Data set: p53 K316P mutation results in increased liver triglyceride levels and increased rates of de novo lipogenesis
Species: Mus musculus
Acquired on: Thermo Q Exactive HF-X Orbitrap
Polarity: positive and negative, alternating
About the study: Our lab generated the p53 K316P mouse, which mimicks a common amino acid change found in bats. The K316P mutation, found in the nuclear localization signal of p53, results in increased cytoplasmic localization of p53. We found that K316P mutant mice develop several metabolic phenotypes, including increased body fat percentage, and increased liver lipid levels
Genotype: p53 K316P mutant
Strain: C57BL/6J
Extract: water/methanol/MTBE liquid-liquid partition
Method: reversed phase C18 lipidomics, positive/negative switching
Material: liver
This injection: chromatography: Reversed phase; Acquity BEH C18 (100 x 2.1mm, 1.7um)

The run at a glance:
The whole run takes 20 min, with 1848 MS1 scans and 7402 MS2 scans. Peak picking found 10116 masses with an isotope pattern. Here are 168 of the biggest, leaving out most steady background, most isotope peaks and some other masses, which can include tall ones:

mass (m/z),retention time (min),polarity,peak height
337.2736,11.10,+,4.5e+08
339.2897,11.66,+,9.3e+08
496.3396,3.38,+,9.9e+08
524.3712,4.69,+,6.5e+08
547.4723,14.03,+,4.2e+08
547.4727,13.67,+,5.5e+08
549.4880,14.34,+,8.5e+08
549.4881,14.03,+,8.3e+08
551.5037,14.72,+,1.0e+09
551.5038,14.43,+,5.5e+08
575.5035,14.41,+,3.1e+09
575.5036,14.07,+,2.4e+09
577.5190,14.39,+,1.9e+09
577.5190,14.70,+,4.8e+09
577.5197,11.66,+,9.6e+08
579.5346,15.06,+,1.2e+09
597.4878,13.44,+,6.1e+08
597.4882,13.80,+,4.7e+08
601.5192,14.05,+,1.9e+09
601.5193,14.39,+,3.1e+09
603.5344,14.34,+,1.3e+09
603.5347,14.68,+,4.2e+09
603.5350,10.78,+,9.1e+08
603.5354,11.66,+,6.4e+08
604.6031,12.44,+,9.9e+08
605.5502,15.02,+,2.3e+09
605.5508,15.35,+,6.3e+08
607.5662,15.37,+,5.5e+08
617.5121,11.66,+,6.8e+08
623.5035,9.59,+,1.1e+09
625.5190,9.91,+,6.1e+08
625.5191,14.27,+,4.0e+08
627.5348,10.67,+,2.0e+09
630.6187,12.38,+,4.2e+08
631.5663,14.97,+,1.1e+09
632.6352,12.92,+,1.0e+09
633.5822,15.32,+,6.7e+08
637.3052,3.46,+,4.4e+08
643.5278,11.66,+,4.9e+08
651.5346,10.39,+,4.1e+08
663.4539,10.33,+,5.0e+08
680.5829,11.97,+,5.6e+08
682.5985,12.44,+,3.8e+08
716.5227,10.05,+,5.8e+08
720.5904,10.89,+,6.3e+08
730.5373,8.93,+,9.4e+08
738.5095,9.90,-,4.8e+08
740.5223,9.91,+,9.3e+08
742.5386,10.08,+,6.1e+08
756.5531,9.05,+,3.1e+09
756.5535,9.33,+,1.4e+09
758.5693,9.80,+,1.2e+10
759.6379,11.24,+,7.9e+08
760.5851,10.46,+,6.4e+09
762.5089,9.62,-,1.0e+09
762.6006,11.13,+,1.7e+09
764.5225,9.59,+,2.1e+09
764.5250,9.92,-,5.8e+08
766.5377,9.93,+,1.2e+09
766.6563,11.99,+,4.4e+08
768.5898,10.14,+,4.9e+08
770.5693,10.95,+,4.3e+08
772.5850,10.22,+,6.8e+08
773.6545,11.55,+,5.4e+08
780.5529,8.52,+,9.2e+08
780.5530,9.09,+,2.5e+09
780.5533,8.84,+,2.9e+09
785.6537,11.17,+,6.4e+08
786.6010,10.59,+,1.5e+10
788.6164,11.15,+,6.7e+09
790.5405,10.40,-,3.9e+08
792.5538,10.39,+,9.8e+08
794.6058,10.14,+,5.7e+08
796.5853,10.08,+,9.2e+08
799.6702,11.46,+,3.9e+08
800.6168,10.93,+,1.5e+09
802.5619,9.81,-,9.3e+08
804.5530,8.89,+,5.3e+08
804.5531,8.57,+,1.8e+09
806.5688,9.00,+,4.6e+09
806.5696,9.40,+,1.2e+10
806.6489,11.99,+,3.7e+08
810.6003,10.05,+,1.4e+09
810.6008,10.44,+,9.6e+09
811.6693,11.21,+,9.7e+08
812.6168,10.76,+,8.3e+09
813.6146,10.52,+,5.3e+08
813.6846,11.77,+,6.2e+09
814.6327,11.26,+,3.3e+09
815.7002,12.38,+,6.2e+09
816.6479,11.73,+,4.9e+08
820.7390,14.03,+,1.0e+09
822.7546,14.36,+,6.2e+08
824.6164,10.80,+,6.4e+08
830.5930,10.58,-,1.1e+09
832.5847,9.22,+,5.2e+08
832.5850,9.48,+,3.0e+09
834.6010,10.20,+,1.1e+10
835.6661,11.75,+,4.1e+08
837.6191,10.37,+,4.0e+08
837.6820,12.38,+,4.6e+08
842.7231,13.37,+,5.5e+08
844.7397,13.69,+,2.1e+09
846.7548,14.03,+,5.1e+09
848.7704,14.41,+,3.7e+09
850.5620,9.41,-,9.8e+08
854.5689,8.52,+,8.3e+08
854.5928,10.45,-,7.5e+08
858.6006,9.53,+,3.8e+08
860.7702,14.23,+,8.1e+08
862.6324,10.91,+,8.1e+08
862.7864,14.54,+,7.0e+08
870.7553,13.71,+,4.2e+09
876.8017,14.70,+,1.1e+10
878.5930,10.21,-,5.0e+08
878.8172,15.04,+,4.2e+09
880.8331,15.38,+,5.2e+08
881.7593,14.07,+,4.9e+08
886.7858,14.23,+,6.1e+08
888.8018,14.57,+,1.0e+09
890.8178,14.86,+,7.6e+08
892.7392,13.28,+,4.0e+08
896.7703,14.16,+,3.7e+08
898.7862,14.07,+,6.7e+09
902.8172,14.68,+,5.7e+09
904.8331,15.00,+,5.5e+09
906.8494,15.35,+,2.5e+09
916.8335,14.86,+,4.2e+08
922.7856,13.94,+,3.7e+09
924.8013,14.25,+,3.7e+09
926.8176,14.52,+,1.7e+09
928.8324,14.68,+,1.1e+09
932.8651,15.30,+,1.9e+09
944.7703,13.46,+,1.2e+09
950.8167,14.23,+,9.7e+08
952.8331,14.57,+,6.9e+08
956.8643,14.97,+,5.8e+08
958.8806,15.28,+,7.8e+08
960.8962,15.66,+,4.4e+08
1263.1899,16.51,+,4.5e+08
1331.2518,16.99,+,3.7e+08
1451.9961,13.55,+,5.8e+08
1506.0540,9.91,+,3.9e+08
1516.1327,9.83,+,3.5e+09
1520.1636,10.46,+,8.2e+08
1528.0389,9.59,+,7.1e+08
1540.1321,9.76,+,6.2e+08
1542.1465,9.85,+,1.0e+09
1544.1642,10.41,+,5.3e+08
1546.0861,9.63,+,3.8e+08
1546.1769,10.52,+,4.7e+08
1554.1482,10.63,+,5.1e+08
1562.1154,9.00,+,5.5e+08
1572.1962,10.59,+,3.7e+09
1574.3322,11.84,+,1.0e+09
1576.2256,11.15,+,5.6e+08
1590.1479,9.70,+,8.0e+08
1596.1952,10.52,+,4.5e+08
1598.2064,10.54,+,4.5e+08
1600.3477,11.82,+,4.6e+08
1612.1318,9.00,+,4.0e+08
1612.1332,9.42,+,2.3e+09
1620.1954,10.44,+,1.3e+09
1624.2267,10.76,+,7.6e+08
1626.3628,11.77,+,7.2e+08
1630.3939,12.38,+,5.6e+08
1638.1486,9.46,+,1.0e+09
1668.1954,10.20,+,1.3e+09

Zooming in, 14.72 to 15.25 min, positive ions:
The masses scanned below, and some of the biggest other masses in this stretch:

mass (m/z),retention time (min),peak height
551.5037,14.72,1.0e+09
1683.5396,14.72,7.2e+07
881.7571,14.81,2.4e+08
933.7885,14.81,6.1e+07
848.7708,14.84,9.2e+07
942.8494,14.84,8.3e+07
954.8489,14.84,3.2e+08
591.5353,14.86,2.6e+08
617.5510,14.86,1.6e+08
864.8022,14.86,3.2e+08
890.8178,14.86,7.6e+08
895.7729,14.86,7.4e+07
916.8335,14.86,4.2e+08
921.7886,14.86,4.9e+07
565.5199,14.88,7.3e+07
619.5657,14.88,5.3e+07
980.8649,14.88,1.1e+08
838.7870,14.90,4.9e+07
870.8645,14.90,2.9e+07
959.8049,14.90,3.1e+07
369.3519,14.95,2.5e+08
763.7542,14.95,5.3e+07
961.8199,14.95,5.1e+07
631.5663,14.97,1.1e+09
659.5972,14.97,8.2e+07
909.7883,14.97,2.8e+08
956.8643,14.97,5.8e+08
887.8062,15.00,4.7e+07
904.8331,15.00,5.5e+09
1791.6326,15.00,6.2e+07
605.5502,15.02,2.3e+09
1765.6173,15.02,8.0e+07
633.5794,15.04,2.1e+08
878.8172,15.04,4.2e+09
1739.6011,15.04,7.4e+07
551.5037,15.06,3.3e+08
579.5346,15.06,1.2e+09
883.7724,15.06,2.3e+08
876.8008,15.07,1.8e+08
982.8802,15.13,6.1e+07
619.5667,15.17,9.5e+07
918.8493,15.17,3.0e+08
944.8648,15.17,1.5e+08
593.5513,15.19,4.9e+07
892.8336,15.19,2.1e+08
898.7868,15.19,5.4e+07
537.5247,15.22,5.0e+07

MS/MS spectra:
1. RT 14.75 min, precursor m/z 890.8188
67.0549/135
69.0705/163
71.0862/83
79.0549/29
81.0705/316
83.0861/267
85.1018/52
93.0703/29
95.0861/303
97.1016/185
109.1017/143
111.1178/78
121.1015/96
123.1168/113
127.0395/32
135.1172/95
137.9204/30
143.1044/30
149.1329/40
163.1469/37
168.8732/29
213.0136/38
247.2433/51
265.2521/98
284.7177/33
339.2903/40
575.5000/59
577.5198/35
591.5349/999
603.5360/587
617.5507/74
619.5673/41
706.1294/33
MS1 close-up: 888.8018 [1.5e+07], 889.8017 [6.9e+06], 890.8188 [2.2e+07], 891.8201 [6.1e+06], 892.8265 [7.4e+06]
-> Lipid: TG 53:2 (C56H104O6, [M+NH4]+). Sum composition; the individual chains are not resolved.
Annotated peaks: 619.5673 C40H75O4+ | 617.5507 C40H73O4+ | 603.5360 C39H71O4+ | 591.5349 C38H71O4+ | 339.2903 C21H39O3+ | 247.2433 C18H31+ | 149.1329 C11H17+ | 135.1172 C10H15+ | 123.1168 C9H15+ | 121.1015 C9H13+ | 111.1178 C8H15+ | 109.1017 C8H13+ | 97.1016 C7H13+ | 95.0861 C7H11+ | 85.1018 C6H13+ | 83.0861 C6H11+ | 81.0705 C6H9+ | 71.0862 C5H11+ | 69.0705 C5H9+ | 67.0549 C5H7+

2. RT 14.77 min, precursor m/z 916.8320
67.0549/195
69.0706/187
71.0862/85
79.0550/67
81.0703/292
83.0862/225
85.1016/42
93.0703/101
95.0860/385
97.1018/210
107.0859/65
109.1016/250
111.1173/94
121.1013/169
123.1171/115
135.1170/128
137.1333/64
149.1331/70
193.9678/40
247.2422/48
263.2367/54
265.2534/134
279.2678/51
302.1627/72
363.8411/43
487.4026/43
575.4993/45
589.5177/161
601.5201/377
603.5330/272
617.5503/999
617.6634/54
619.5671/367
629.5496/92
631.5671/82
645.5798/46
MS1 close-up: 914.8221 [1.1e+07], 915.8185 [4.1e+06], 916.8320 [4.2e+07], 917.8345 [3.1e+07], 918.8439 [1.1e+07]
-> Lipid: TG 55:3 (C58H106O6, [M+NH4]+).
Annotated peaks: 631.5671 C41H75O4+ | 619.5671 C40H75O4+ | 617.6634 C43H85O+ | 617.5503 C40H73O4+ | 601.5201 C39H69O4+ | 487.4026 C28H55O6+ | 265.2534 C18H33O+ | 247.2422 C18H31+ | 149.1331 C11H17+ | 137.1333 C10H17+ | 135.1170 C10H15+ | 123.1171 C9H15+ | 121.1013 C9H13+ | 111.1173 C8H15+ | 109.1016 C8H13+ | 107.0859 C8H11+ | 97.1018 C7H13+ | 95.0860 C7H11+ | 93.0703 C7H9+ | 85.1016 C6H13+ | 83.0862 C6H11+ | 81.0703 C6H9+ | 79.0550 C6H7+ | 71.0862 C5H11+ | 69.0706 C5H9+ | 67.0549 C5H7+

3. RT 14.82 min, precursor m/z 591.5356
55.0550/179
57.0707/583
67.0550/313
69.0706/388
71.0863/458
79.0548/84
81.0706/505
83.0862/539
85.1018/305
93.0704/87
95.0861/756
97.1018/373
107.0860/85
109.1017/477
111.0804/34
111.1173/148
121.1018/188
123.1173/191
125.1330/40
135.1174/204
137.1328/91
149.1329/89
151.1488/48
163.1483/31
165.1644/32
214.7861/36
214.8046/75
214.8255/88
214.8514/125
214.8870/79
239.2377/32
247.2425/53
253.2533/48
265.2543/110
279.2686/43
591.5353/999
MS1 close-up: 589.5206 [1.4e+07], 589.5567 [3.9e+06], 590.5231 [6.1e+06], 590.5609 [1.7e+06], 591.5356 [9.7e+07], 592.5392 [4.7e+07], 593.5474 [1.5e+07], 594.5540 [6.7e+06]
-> Comes out with scan 1, whose fragments include this mass, so it may be a piece broken off in the ion source. Without that clue: Ion formula C38H71O4+; adduct and structure open. (p = 1.00). Likely class: Glycerolipids.
Annotated peaks: 591.5353 precursor | 279.2686 C19H35O+ | 265.2543 C18H33O+ | 253.2533 C17H33O+ | 247.2425 C18H31+ | 239.2377 C16H31O+ | 165.1644 C12H21+ | 163.1483 C12H19+ | 151.1488 C11H19+ | 149.1329 C11H17+ | 137.1328 C10H17+ | 135.1174 C10H15+ | 125.1330 C9H17+ | 123.1173 C9H15+ | 121.1018 C9H13+ | 111.1173 C8H15+ | 111.0804 C7H11O+ | 109.1017 C8H13+ | 107.0860 C8H11+ | 97.1018 C7H13+ | 95.0861 C7H11+ | 93.0704 C7H9+ | 85.1018 C6H13+ | 83.0862 C6H11+ | 81.0706 C6H9+ | 79.0548 C6H7+ | 71.0863 C5H11+ | 69.0706 C5H9+ | 67.0550 C5H7+ | 57.0707 C4H9+ | 55.0550 C4H7+

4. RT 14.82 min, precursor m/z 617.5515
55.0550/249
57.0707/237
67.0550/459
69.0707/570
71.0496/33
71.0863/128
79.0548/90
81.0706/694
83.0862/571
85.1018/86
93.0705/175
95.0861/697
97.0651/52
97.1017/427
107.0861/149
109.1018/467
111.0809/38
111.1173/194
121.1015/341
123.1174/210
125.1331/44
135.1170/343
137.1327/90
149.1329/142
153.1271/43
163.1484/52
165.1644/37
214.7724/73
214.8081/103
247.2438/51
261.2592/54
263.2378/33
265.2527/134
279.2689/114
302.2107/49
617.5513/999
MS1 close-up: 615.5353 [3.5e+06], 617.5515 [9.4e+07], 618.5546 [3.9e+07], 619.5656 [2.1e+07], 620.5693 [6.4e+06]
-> Comes out with scan 2, whose fragments include this mass, so it may be a piece broken off in the ion source. From this scan alone: Ion formula C40H73O4+; adduct and structure open. (p = 0.99).
Annotated peaks: 617.5513 precursor | 279.2689 C19H35O+ | 265.2527 C18H33O+ | 263.2378 C18H31O+ | 261.2592 C19H33+ | 247.2438 C18H31+ | 165.1644 C12H21+ | 163.1484 C12H19+ | 153.1271 C10H17O+ | 149.1329 C11H17+ | 137.1327 C10H17+ | 135.1170 C10H15+ | 125.1331 C9H17+ | 123.1174 C9H15+ | 121.1015 C9H13+ | 111.1173 C8H15+ | 111.0809 C7H11O+ | 109.1018 C8H13+ | 107.0861 C8H11+ | 97.1017 C7H13+ | 97.0651 C6H9O+ | 95.0861 C7H11+ | 93.0705 C7H9+ | 85.1018 C6H13+ | 83.0862 C6H11+ | 81.0706 C6H9+ | 79.0548 C6H7+ | 71.0863 C5H11+ | 71.0496 C4H7O+ | 69.0707 C5H9+ | 67.0550 C5H7+ | 57.0707 C4H9+ | 55.0550 C4H7+

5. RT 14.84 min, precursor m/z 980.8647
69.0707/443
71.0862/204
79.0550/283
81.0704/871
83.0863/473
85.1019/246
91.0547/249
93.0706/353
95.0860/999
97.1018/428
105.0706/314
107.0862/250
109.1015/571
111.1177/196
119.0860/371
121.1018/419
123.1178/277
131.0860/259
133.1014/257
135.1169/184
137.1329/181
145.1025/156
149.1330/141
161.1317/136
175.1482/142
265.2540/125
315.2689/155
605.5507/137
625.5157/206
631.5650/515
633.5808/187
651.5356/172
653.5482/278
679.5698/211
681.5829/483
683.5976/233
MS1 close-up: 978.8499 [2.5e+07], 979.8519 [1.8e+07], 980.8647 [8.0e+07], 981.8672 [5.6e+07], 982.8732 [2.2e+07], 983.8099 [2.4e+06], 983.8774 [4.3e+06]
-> Level 3: TG 60:6 | C63H110O6 | [M+NH4]+. Only the total of carbons and double bonds is known.
Annotated peaks: 683.5976 C45H79O4+ | 681.5829 C45H77O4+ | 679.5698 C45H75O4+ | 651.5356 C43H71O4+ | 605.5507 C39H73O4+ | 315.2689 C22H35O+ | 265.2540 C18H33O+ | 175.1482 C13H19+ | 149.1330 C11H17+ | 145.1025 C11H13+ | 137.1329 C10H17+ | 135.1169 C10H15+ | 133.1014 C10H13+ | 131.0860 C10H11+ | 123.1178 C9H15+ | 121.1018 C9H13+ | 119.0860 C9H11+ | 111.1177 C8H15+ | 109.1015 C8H13+ | 107.0862 C8H11+ | 105.0706 C8H9+ | 97.1018 C7H13+ | 95.0860 C7H11+ | 93.0706 C7H9+ | 91.0547 C7H7+ | 85.1019 C6H13+ | 83.0863 C6H11+ | 81.0704 C6H9+ | 79.0550 C6H7+ | 71.0862 C5H11+ | 69.0707 C5H9+

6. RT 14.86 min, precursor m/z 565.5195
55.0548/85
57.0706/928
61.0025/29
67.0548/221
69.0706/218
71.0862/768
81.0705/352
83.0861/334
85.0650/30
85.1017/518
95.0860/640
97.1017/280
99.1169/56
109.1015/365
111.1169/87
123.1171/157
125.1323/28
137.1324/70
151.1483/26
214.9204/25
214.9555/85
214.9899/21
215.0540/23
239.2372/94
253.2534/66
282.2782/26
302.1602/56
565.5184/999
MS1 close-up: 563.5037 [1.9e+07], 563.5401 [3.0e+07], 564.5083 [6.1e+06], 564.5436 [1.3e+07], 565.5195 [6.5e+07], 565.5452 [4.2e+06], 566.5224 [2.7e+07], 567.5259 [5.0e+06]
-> Ion formula C36H69O4+; adduct and structure open. (p = 0.93).
Annotated peaks: 565.5184 precursor | 253.2534 C17H33O+ | 239.2372 C16H31O+ | 137.1324 C10H17+ | 123.1171 C9H15+ | 111.1169 C8H15+ | 109.1015 C8H13+ | 99.1169 C7H15+ | 97.1017 C7H13+ | 95.0860 C7H11+ | 85.1017 C6H13+ | 83.0861 C6H11+ | 81.0705 C6H9+ | 71.0862 C5H11+ | 69.0706 C5H9+ | 67.0548 C5H7+ | 57.0706 C4H9+ | 55.0548 C4H7+

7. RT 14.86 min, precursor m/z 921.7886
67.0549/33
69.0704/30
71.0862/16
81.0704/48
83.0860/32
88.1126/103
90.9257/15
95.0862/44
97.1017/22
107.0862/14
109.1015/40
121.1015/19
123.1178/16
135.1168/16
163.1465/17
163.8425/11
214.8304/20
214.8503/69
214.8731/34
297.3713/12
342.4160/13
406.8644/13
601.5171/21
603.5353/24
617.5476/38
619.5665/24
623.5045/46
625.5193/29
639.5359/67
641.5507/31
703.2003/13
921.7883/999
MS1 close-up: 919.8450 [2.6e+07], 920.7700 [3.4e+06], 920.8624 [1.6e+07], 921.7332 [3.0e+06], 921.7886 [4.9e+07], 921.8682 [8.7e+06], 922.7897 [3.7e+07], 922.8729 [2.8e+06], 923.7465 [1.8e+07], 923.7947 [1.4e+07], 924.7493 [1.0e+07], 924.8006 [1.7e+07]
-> Appears at about the same time as scan 2, and together they fit one molecule, C58H106O6, as [M+NH4]+ there and [M+Na]+ here. The ion is then C58H106NaO6+.
Annotated peaks: 921.7883 precursor | 623.5045 C39H68NaO4+ | 601.5171 C37H70NaO4+ | 135.1168 C10H15+ | 123.1178 C9H15+ | 121.1015 C9H13+ | 109.1015 C8H13+ | 107.0862 C8H11+ | 97.1017 C7H13+ | 95.0862 C7H11+ | 83.0860 C6H11+ | 81.0704 C6H9+ | 71.0862 C5H11+ | 69.0704 C5H9+ | 67.0549 C5H7+

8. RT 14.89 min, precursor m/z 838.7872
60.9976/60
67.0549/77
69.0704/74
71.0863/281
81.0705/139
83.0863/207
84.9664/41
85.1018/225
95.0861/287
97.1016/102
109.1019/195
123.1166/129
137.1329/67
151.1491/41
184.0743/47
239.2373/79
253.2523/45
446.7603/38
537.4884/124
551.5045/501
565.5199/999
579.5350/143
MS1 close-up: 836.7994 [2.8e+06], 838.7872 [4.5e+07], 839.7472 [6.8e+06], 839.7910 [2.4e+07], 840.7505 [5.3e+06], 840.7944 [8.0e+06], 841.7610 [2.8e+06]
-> Level 3: TG 49:0 | C52H100O6 | [M+NH4]+. Sum composition; the individual chains are not resolved.
Annotated peaks: 579.5350 C37H71O4+ | 565.5199 C36H69O4+ | 551.5045 C35H67O4+ | 537.4884 C34H65O4+ | 239.2373 C16H31O+ | 151.1491 C11H19+ | 137.1329 C10H17+ | 123.1166 C9H15+ | 109.1019 C8H13+ | 97.1016 C7H13+ | 95.0861 C7H11+ | 85.1018 C6H13+ | 83.0863 C6H11+ | 81.0705 C6H9+ | 71.0863 C5H11+ | 69.0704 C5H9+ | 67.0549 C5H7+

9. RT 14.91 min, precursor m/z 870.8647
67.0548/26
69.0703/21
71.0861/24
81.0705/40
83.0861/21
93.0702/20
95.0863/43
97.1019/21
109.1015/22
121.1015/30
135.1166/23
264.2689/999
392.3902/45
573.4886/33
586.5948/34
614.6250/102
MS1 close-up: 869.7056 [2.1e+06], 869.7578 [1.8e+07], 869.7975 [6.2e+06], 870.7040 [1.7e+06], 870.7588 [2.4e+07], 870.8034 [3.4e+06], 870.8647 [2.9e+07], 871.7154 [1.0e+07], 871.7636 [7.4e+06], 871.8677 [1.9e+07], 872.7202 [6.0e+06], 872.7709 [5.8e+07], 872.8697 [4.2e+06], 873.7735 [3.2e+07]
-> Likely formula C58H111NO3 ([M+H]+, ion C58H112NO3+). (p = 0.96).
Annotated peaks: 614.6250 C42H80NO+ | 392.3902 C26H50NO+ | 264.2689 C18H34N+ | 95.0863 C7H11+

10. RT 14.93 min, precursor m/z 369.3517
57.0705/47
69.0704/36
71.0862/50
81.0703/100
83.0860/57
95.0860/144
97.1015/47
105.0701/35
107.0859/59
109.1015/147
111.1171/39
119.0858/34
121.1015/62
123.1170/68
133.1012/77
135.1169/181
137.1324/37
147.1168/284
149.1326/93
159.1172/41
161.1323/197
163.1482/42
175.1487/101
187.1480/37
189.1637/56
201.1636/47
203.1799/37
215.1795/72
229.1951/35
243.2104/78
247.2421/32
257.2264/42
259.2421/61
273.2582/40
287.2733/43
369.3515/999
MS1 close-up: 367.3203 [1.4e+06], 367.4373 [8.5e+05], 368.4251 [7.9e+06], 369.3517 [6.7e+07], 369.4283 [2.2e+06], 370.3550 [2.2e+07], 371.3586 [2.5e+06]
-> Tentatively Cholesterol, CC(C)CCCC(C)C1CCC2C3CC=C4CC(O)CCC4(C)C3CCC12C (C27H46O, [M+H-H2O]+). (p = 0.60).
Ranked candidates for C27H46O [M+H-H2O]+: Cholesterol, CC(C)CCCC(C)C1CCC2C3CC=C4CC(O)CCC4(C)C3CCC12C 0.60 | none of these 0.40
Annotated peaks: 369.3515 precursor | 287.2733 C21H35+ (C6H10 lost) | 273.2582 C20H33+ (C7H12 lost) | 259.2421 C19H31+ | 257.2264 C19H29+ | 247.2421 C18H31+ | 229.1951 C17H25+ | 215.1795 C16H23+ | 203.1799 C15H23+ | 201.1636 C15H21+ | 189.1637 C14H21+ | 187.1480 C14H19+ | 175.1487 C13H19+ | 163.1482 C12H19+ | 161.1323 C12H17+ | 159.1172 C12H15+ | 149.1326 C11H17+ | 147.1168 C11H15+ | 137.1324 C10H17+ | 135.1169 C10H15+ | 133.1012 C10H13+ | 123.1170 C9H15+ | 121.1015 C9H13+ | 119.0858 C9H11+ | 111.1171 C8H15+ | 109.1015 C8H13+ | 107.0859 C8H11+ | 105.0701 C8H9+ | 97.1015 C7H13+ | 95.0860 C7H11+ | 83.0860 C6H11+ | 81.0703 C6H9+ | 71.0862 C5H11+ | 69.0704 C5H9+ | 57.0705 C4H9+

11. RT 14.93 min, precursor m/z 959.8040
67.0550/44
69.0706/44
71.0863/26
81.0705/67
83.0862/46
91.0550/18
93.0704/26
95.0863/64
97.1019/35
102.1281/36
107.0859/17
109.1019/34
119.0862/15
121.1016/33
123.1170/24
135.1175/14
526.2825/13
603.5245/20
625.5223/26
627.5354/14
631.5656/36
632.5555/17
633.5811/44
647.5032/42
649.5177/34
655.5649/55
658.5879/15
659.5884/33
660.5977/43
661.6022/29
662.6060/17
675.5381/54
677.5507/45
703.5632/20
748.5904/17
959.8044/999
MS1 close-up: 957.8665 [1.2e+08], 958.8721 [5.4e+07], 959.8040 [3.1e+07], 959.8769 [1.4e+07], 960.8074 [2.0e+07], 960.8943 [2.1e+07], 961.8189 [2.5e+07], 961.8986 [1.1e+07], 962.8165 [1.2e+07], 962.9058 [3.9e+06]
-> Best ion formula, uncertain: C61H108NaO6+.
Annotated peaks: 959.8044 precursor | 655.5649 C41H76NaO4+ | 649.5177 C41H70NaO4+ | 647.5032 C41H68NaO4+ | 633.5811 C39H78NaO4+ | 632.5555 C44H72O2+• | 631.5656 C39H76NaO4+ | 625.5223 C41H69O4+ | 135.1175 C10H15+ | 123.1170 C9H15+ | 121.1016 C9H13+ | 119.0862 C9H11+ | 109.1019 C8H13+ | 107.0859 C8H11+ | 97.1019 C7H13+ | 95.0863 C7H11+ | 93.0704 C7H9+ | 91.0550 C7H7+ | 83.0862 C6H11+ | 81.0705 C6H9+ | 71.0863 C5H11+ | 69.0706 C5H9+ | 67.0550 C5H7+

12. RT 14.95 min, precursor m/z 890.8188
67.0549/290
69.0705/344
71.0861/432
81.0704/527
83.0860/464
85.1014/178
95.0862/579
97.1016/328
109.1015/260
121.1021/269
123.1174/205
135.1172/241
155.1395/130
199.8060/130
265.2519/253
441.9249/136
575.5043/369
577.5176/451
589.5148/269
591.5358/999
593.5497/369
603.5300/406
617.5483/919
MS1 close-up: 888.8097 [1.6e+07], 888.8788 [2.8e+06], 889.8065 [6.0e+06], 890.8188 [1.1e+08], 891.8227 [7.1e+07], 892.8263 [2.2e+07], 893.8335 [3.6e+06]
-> [M+NH4]+ of TG 53:2, C56H104O6 (rule-based lipid annotation). Sum composition; the individual chains are not resolved.
Annotated peaks: 591.5358 C38H71O4+ | 575.5043 C37H67O4+ | 135.1172 C10H15+ | 123.1174 C9H15+ | 121.1021 C9H13+ | 109.1015 C8H13+ | 97.1016 C7H13+ | 95.0862 C7H11+ | 85.1014 C6H13+ | 83.0860 C6H11+ | 81.0704 C6H9+ | 71.0861 C5H11+ | 69.0705 C5H9+ | 67.0549 C5H7+

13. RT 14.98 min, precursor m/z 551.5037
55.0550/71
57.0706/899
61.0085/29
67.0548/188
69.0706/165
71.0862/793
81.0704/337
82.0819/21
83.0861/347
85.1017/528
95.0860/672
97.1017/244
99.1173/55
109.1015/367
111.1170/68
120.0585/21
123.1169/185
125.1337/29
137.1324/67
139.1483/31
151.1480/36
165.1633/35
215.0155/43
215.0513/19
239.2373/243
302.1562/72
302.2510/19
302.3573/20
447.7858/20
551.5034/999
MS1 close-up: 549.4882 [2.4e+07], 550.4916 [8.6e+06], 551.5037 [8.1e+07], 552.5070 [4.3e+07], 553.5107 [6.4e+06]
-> Ion formula C35H67O4+; adduct and structure open. (p = 1.00).
Annotated peaks: 551.5034 precursor | 239.2373 C16H31O+ | 151.1480 C11H19+ | 137.1324 C10H17+ | 123.1169 C9H15+ | 111.1170 C8H15+ | 109.1015 C8H13+ | 99.1173 C7H15+ | 97.1017 C7H13+ | 95.0860 C7H11+ | 85.1017 C6H13+ | 83.0861 C6H11+ | 81.0704 C6H9+ | 71.0862 C5H11+ | 69.0706 C5H9+ | 67.0548 C5H7+ | 57.0706 C4H9+ | 55.0550 C4H7+

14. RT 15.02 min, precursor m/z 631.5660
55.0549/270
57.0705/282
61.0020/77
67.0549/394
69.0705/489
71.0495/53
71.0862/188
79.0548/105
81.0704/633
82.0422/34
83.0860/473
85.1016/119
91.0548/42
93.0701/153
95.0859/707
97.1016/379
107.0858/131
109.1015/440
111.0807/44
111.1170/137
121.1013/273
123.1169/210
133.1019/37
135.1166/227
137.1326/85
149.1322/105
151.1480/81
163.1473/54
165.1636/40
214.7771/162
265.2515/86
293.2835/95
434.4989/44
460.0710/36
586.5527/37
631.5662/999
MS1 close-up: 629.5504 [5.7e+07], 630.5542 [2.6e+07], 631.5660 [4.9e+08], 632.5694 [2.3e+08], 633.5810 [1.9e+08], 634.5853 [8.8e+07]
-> Best ion formula, uncertain: C41H75O4+.
Annotated peaks: 631.5662 precursor | 165.1636 C12H21+ | 151.1480 C11H19+ | 149.1322 C11H17+ | 137.1326 C10H17+ | 135.1166 C10H15+ | 133.1019 C10H13+ | 123.1169 C9H15+ | 121.1013 C9H13+ | 111.1170 C8H15+ | 111.0807 C7H11O+ | 109.1015 C8H13+ | 107.0858 C8H11+ | 97.1016 C7H13+ | 95.0859 C7H11+ | 93.0701 C7H9+ | 91.0548 C7H7+ | 85.1016 C6H13+ | 83.0860 C6H11+ | 81.0704 C6H9+ | 79.0548 C6H7+ | 71.0862 C5H11+ | 71.0495 C4H7O+ | 69.0705 C5H9+ | 67.0549 C5H7+ | 57.0705 C4H9+ | 55.0549 C4H7+

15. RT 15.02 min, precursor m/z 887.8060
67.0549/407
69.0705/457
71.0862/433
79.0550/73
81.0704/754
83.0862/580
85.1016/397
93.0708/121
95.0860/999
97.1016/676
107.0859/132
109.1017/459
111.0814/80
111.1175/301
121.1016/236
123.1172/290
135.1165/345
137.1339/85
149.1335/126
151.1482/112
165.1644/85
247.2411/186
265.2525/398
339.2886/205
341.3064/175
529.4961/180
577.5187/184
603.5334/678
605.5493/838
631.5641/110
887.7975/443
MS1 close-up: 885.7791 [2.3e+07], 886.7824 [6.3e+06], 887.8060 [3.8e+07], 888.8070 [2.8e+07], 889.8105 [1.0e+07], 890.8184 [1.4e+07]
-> Likely formula C57H106O6 ([M+H]+, ion C57H107O6+). (p = 0.92).
Annotated peaks: 341.3064 C21H41O3+ | 165.1644 C12H21+ | 151.1482 C11H19+ | 149.1335 C11H17+ | 137.1339 C10H17+ | 135.1165 C10H15+ | 123.1172 C9H15+ | 121.1016 C9H13+ | 111.1175 C8H15+ | 111.0814 C7H11O+ | 109.1017 C8H13+ | 107.0859 C8H11+ | 97.1016 C7H13+ | 95.0860 C7H11+ | 93.0708 C7H9+ | 85.1016 C6H13+ | 83.0862 C6H11+ | 81.0704 C6H9+ | 79.0550 C6H7+ | 71.0862 C5H11+ | 69.0705 C5H9+ | 67.0549 C5H7+

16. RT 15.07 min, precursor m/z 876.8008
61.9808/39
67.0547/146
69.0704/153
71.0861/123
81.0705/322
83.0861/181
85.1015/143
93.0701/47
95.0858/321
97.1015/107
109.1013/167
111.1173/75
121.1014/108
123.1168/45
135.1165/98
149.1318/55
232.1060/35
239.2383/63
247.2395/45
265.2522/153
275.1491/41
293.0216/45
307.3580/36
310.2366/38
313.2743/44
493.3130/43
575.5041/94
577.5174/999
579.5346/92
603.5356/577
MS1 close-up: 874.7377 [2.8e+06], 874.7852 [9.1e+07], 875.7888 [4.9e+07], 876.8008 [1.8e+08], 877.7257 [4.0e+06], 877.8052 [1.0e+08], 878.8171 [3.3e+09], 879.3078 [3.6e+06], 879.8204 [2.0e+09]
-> triacylglycerol; TG 52:2; C55H102O6; [M+NH4]+. Sum composition; the individual chains are not resolved.
Annotated peaks: 603.5356 C39H71O4+ | 579.5346 C37H71O4+ | 575.5041 C37H67O4+ | 313.2743 C19H37O3+ | 275.1491 C13H23O6+ | 239.2383 C16H31O+ | 135.1165 C10H15+ | 123.1168 C9H15+ | 121.1014 C9H13+ | 111.1173 C8H15+ | 109.1013 C8H13+ | 97.1015 C7H13+ | 95.0858 C7H11+ | 93.0701 C7H9+ | 85.1015 C6H13+ | 83.0861 C6H11+ | 81.0705 C6H9+ | 71.0861 C5H11+ | 69.0704 C5H9+ | 67.0547 C5H7+

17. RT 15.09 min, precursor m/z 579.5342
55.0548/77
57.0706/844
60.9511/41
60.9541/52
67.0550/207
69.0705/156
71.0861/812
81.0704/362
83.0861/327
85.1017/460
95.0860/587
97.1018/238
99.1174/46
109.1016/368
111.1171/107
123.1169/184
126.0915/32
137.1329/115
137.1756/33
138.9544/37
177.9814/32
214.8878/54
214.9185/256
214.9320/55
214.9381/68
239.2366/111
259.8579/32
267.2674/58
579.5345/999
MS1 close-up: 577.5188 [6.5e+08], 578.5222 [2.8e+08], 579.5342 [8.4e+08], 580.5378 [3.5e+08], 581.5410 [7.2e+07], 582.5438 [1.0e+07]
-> Ion formula C37H71O4+; adduct and structure open. (p = 1.00).
Annotated peaks: 579.5345 precursor | 137.1329 C10H17+ | 123.1169 C9H15+ | 111.1171 C8H15+ | 109.1016 C8H13+ | 99.1174 C7H15+ | 97.1018 C7H13+ | 95.0860 C7H11+ | 85.1017 C6H13+ | 83.0861 C6H11+ | 81.0704 C6H9+ | 71.0861 C5H11+ | 69.0705 C5H9+ | 67.0550 C5H7+ | 57.0706 C4H9+ | 55.0548 C4H7+

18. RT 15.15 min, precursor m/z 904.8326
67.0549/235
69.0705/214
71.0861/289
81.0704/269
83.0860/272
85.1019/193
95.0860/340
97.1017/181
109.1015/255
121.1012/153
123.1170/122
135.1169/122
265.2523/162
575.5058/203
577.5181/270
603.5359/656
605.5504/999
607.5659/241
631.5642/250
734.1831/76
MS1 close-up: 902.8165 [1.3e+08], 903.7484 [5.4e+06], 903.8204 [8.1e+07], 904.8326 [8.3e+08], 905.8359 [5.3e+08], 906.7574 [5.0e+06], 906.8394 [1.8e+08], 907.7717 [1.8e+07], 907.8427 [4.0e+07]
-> Elutes with scan 15, and the two masses fit one molecule, C57H106O6, as [M+H]+ there and [M+NH4]+ here. [M+NH4]+ of TG 54:2, C57H106O6 (rule-based lipid annotation). Sum composition; the individual chains are not resolved.
Annotated peaks: 607.5659 C39H75O4+ | 605.5504 C39H73O4+ | 603.5359 C39H71O4+ | 575.5058 C37H67O4+ | 135.1169 C10H15+ | 123.1170 C9H15+ | 121.1012 C9H13+ | 109.1015 C8H13+ | 97.1017 C7H13+ | 95.0860 C7H11+ | 85.1019 C6H13+ | 83.0860 C6H11+ | 81.0704 C6H9+ | 71.0861 C5H11+ | 69.0705 C5H9+ | 67.0549 C5H7+

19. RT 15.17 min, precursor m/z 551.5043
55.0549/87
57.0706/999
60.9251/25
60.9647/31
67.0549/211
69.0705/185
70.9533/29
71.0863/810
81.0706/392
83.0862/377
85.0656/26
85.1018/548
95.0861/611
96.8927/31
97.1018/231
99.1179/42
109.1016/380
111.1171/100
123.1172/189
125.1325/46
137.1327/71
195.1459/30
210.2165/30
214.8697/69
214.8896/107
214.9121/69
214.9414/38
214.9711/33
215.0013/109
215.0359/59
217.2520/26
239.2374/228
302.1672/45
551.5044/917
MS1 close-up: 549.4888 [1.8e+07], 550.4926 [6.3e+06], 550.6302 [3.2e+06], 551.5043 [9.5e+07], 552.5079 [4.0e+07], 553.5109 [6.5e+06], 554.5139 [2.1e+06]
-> Ion formula C35H67O4+; adduct and structure open. (p = 1.00).
Annotated peaks: 551.5044 precursor | 239.2374 C16H31O+ | 137.1327 C10H17+ | 125.1325 C9H17+ | 123.1172 C9H15+ | 111.1171 C8H15+ | 109.1016 C8H13+ | 99.1179 C7H15+ | 97.1018 C7H13+ | 95.0861 C7H11+ | 85.1018 C6H13+ | 83.0862 C6H11+ | 81.0706 C6H9+ | 71.0863 C5H11+ | 69.0705 C5H9+ | 67.0549 C5H7+ | 57.0706 C4H9+ | 55.0549 C4H7+

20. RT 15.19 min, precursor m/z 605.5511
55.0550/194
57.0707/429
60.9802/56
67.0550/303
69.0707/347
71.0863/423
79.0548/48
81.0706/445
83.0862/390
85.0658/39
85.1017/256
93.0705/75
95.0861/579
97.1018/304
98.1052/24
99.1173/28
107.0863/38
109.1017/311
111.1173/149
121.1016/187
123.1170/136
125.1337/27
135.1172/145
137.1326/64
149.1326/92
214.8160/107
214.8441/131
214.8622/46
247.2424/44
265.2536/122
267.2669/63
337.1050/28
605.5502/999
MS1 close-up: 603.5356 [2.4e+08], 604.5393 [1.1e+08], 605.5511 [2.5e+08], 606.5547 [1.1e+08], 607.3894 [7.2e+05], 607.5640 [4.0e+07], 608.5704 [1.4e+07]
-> Comes out with scan 18, which has this ion among its fragments, so it may be a piece broken off in the ion source. Without that clue: Best ion formula, uncertain: C39H73O4+. (p = 0.83).
Annotated peaks: 605.5502 precursor | 265.2536 C18H33O+ | 247.2424 C18H31+ | 149.1326 C11H17+ | 137.1326 C10H17+ | 135.1172 C10H15+ | 125.1337 C9H17+ | 123.1170 C9H15+ | 121.1016 C9H13+ | 111.1173 C8H15+ | 109.1017 C8H13+ | 107.0863 C8H11+ | 99.1173 C7H15+ | 97.1018 C7H13+ | 95.0861 C7H11+ | 93.0705 C7H9+ | 85.1017 C6H13+ | 85.0658 C5H9O+ | 83.0862 C6H11+ | 81.0706 C6H9+ | 79.0548 C6H7+ | 71.0863 C5H11+ | 69.0707 C5H9+ | 67.0550 C5H7+ | 57.0707 C4H9+ | 55.0550 C4H7+

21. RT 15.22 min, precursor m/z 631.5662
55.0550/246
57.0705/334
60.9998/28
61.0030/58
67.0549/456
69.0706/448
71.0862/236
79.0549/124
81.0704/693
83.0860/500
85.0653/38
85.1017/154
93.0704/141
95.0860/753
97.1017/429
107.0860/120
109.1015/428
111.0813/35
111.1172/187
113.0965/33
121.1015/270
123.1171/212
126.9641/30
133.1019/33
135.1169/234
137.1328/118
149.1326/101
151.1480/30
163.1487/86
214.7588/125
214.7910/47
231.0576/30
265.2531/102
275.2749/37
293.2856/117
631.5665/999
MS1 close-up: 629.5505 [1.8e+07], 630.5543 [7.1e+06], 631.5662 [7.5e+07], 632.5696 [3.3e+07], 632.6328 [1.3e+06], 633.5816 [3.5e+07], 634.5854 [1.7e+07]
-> Ion formula C41H75O4+; adduct and structure open. (p = 0.97).
Annotated peaks: 631.5665 precursor | 293.2856 C20H37O+ | 275.2749 C20H35+ | 265.2531 C18H33O+ | 163.1487 C12H19+ | 149.1326 C11H17+ | 137.1328 C10H17+ | 135.1169 C10H15+ | 133.1019 C10H13+ | 123.1171 C9H15+ | 121.1015 C9H13+ | 113.0965 C7H13O+ | 111.1172 C8H15+ | 111.0813 C7H11O+ | 109.1015 C8H13+ | 107.0860 C8H11+ | 97.1017 C7H13+ | 95.0860 C7H11+ | 93.0704 C7H9+ | 85.1017 C6H13+ | 85.0653 C5H9O+ | 83.0860 C6H11+ | 81.0704 C6H9+ | 79.0549 C6H7+ | 71.0862 C5H11+ | 69.0706 C5H9+ | 67.0549 C5H7+ | 57.0705 C4H9+ | 55.0550 C4H7+

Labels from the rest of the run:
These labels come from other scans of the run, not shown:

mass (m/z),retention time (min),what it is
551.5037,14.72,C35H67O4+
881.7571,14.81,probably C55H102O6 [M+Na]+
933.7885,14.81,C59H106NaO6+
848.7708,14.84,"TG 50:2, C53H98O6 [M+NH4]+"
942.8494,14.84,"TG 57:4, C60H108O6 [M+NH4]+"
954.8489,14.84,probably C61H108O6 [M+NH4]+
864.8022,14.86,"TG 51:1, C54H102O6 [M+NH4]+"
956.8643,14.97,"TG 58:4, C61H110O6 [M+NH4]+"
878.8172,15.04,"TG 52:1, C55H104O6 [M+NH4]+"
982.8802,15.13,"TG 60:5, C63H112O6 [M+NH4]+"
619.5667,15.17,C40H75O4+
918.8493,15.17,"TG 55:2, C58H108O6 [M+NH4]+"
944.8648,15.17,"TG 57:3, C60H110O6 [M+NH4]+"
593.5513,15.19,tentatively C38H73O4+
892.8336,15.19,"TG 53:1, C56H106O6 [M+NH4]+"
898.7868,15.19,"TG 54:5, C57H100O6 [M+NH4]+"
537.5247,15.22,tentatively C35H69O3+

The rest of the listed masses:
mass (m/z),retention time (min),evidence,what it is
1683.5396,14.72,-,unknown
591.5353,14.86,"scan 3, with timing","C38H71O4+, probably an in-source fragment of the molecule that gives 890.8178 (TG 53:2)"
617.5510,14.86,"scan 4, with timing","C40H73O4+, probably an in-source fragment of the molecule that gives 916.8335 (TG 55:3)"
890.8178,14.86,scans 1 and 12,"TG 53:2, C56H104O6 [M+NH4]+"
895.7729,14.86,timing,probably [M+Na]+ of the molecule that gives 890.8178 (TG 53:2)
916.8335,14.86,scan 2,"TG 55:3, C58H106O6 [M+NH4]+"
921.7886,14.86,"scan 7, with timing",probably [M+Na]+ of the molecule that gives 916.8335 (TG 55:3)
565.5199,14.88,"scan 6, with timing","C36H69O4+, probably an in-source fragment of the molecule that gives 838.7870 (TG 49:0)"
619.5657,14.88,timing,probably an in-source fragment of the molecule that gives 916.8335 (TG 55:3)
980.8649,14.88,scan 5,"TG 60:6, C63H110O6 [M+NH4]+"
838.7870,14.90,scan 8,"TG 49:0, C52H100O6 [M+NH4]+"
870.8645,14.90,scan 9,probably C58H111NO3 [M+H]+
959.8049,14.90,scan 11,tentatively C61H108NaO6+
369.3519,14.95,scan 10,"tentatively Cholesterol, C27H46O [M+H-H2O]+"
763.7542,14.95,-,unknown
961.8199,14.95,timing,probably [M+Na]+ of the molecule that gives 956.8643 (TG 58:4)
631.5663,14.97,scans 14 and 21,tentatively C41H75O4+
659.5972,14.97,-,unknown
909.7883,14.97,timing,probably [M+Na]+ of the molecule that gives 904.8331 (TG 54:2)
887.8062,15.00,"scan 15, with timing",probably [M+H]+ of the molecule that gives 904.8331 (TG 54:2)
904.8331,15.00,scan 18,"TG 54:2, C57H106O6 [M+NH4]+"
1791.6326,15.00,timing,probably [2M+NH4]+ of the molecule that gives 904.8331 (TG 54:2)
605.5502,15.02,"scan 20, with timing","C39H73O4+, probably an in-source fragment of the molecule that gives 904.8331 (TG 54:2)"
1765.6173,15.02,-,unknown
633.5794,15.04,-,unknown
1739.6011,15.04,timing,probably [2M+NH4]+ of the molecule that gives 878.8172 (TG 52:1)
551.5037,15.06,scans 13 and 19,C35H67O4+
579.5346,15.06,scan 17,C37H71O4+
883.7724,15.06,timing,probably [M+Na]+ of the molecule that gives 878.8172 (TG 52:1)
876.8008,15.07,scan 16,"TG 52:2, C55H102O6 [M+NH4]+"

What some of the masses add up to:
- At 14.86 min, 3 masses probably come from one molecule, TG 53:2 (C56H104O6): 890.8178 [M+NH4]+, 895.7729 [M+Na]+ and 591.5353 fragment.
- At 14.86 min, 4 masses probably come from one molecule, TG 55:3 (C58H106O6): 916.8335 [M+NH4]+, 921.7886 [M+Na]+, 617.5510 fragment and 619.5657 fragment.
- At 14.90 min, 2 masses probably come from one molecule, TG 49:0 (C52H100O6): 838.7870 [M+NH4]+ and 565.5199 fragment.
- At 14.97 min, 2 masses probably come from one molecule, TG 58:4 (C61H110O6): 956.8643 [M+NH4]+ and 961.8199 [M+Na]+.
- At 15.00 min, 5 masses probably come from one molecule, TG 54:2 (C57H106O6): 904.8331 [M+NH4]+, 887.8062 [M+H]+, 909.7883 [M+Na]+, 1791.6326 [2M+NH4]+ and 605.5502 fragment.
- At 15.04 min, 3 masses probably come from one molecule, TG 52:1 (C55H104O6): 878.8172 [M+NH4]+, 883.7724 [M+Na]+ and 1739.6011 [2M+NH4]+.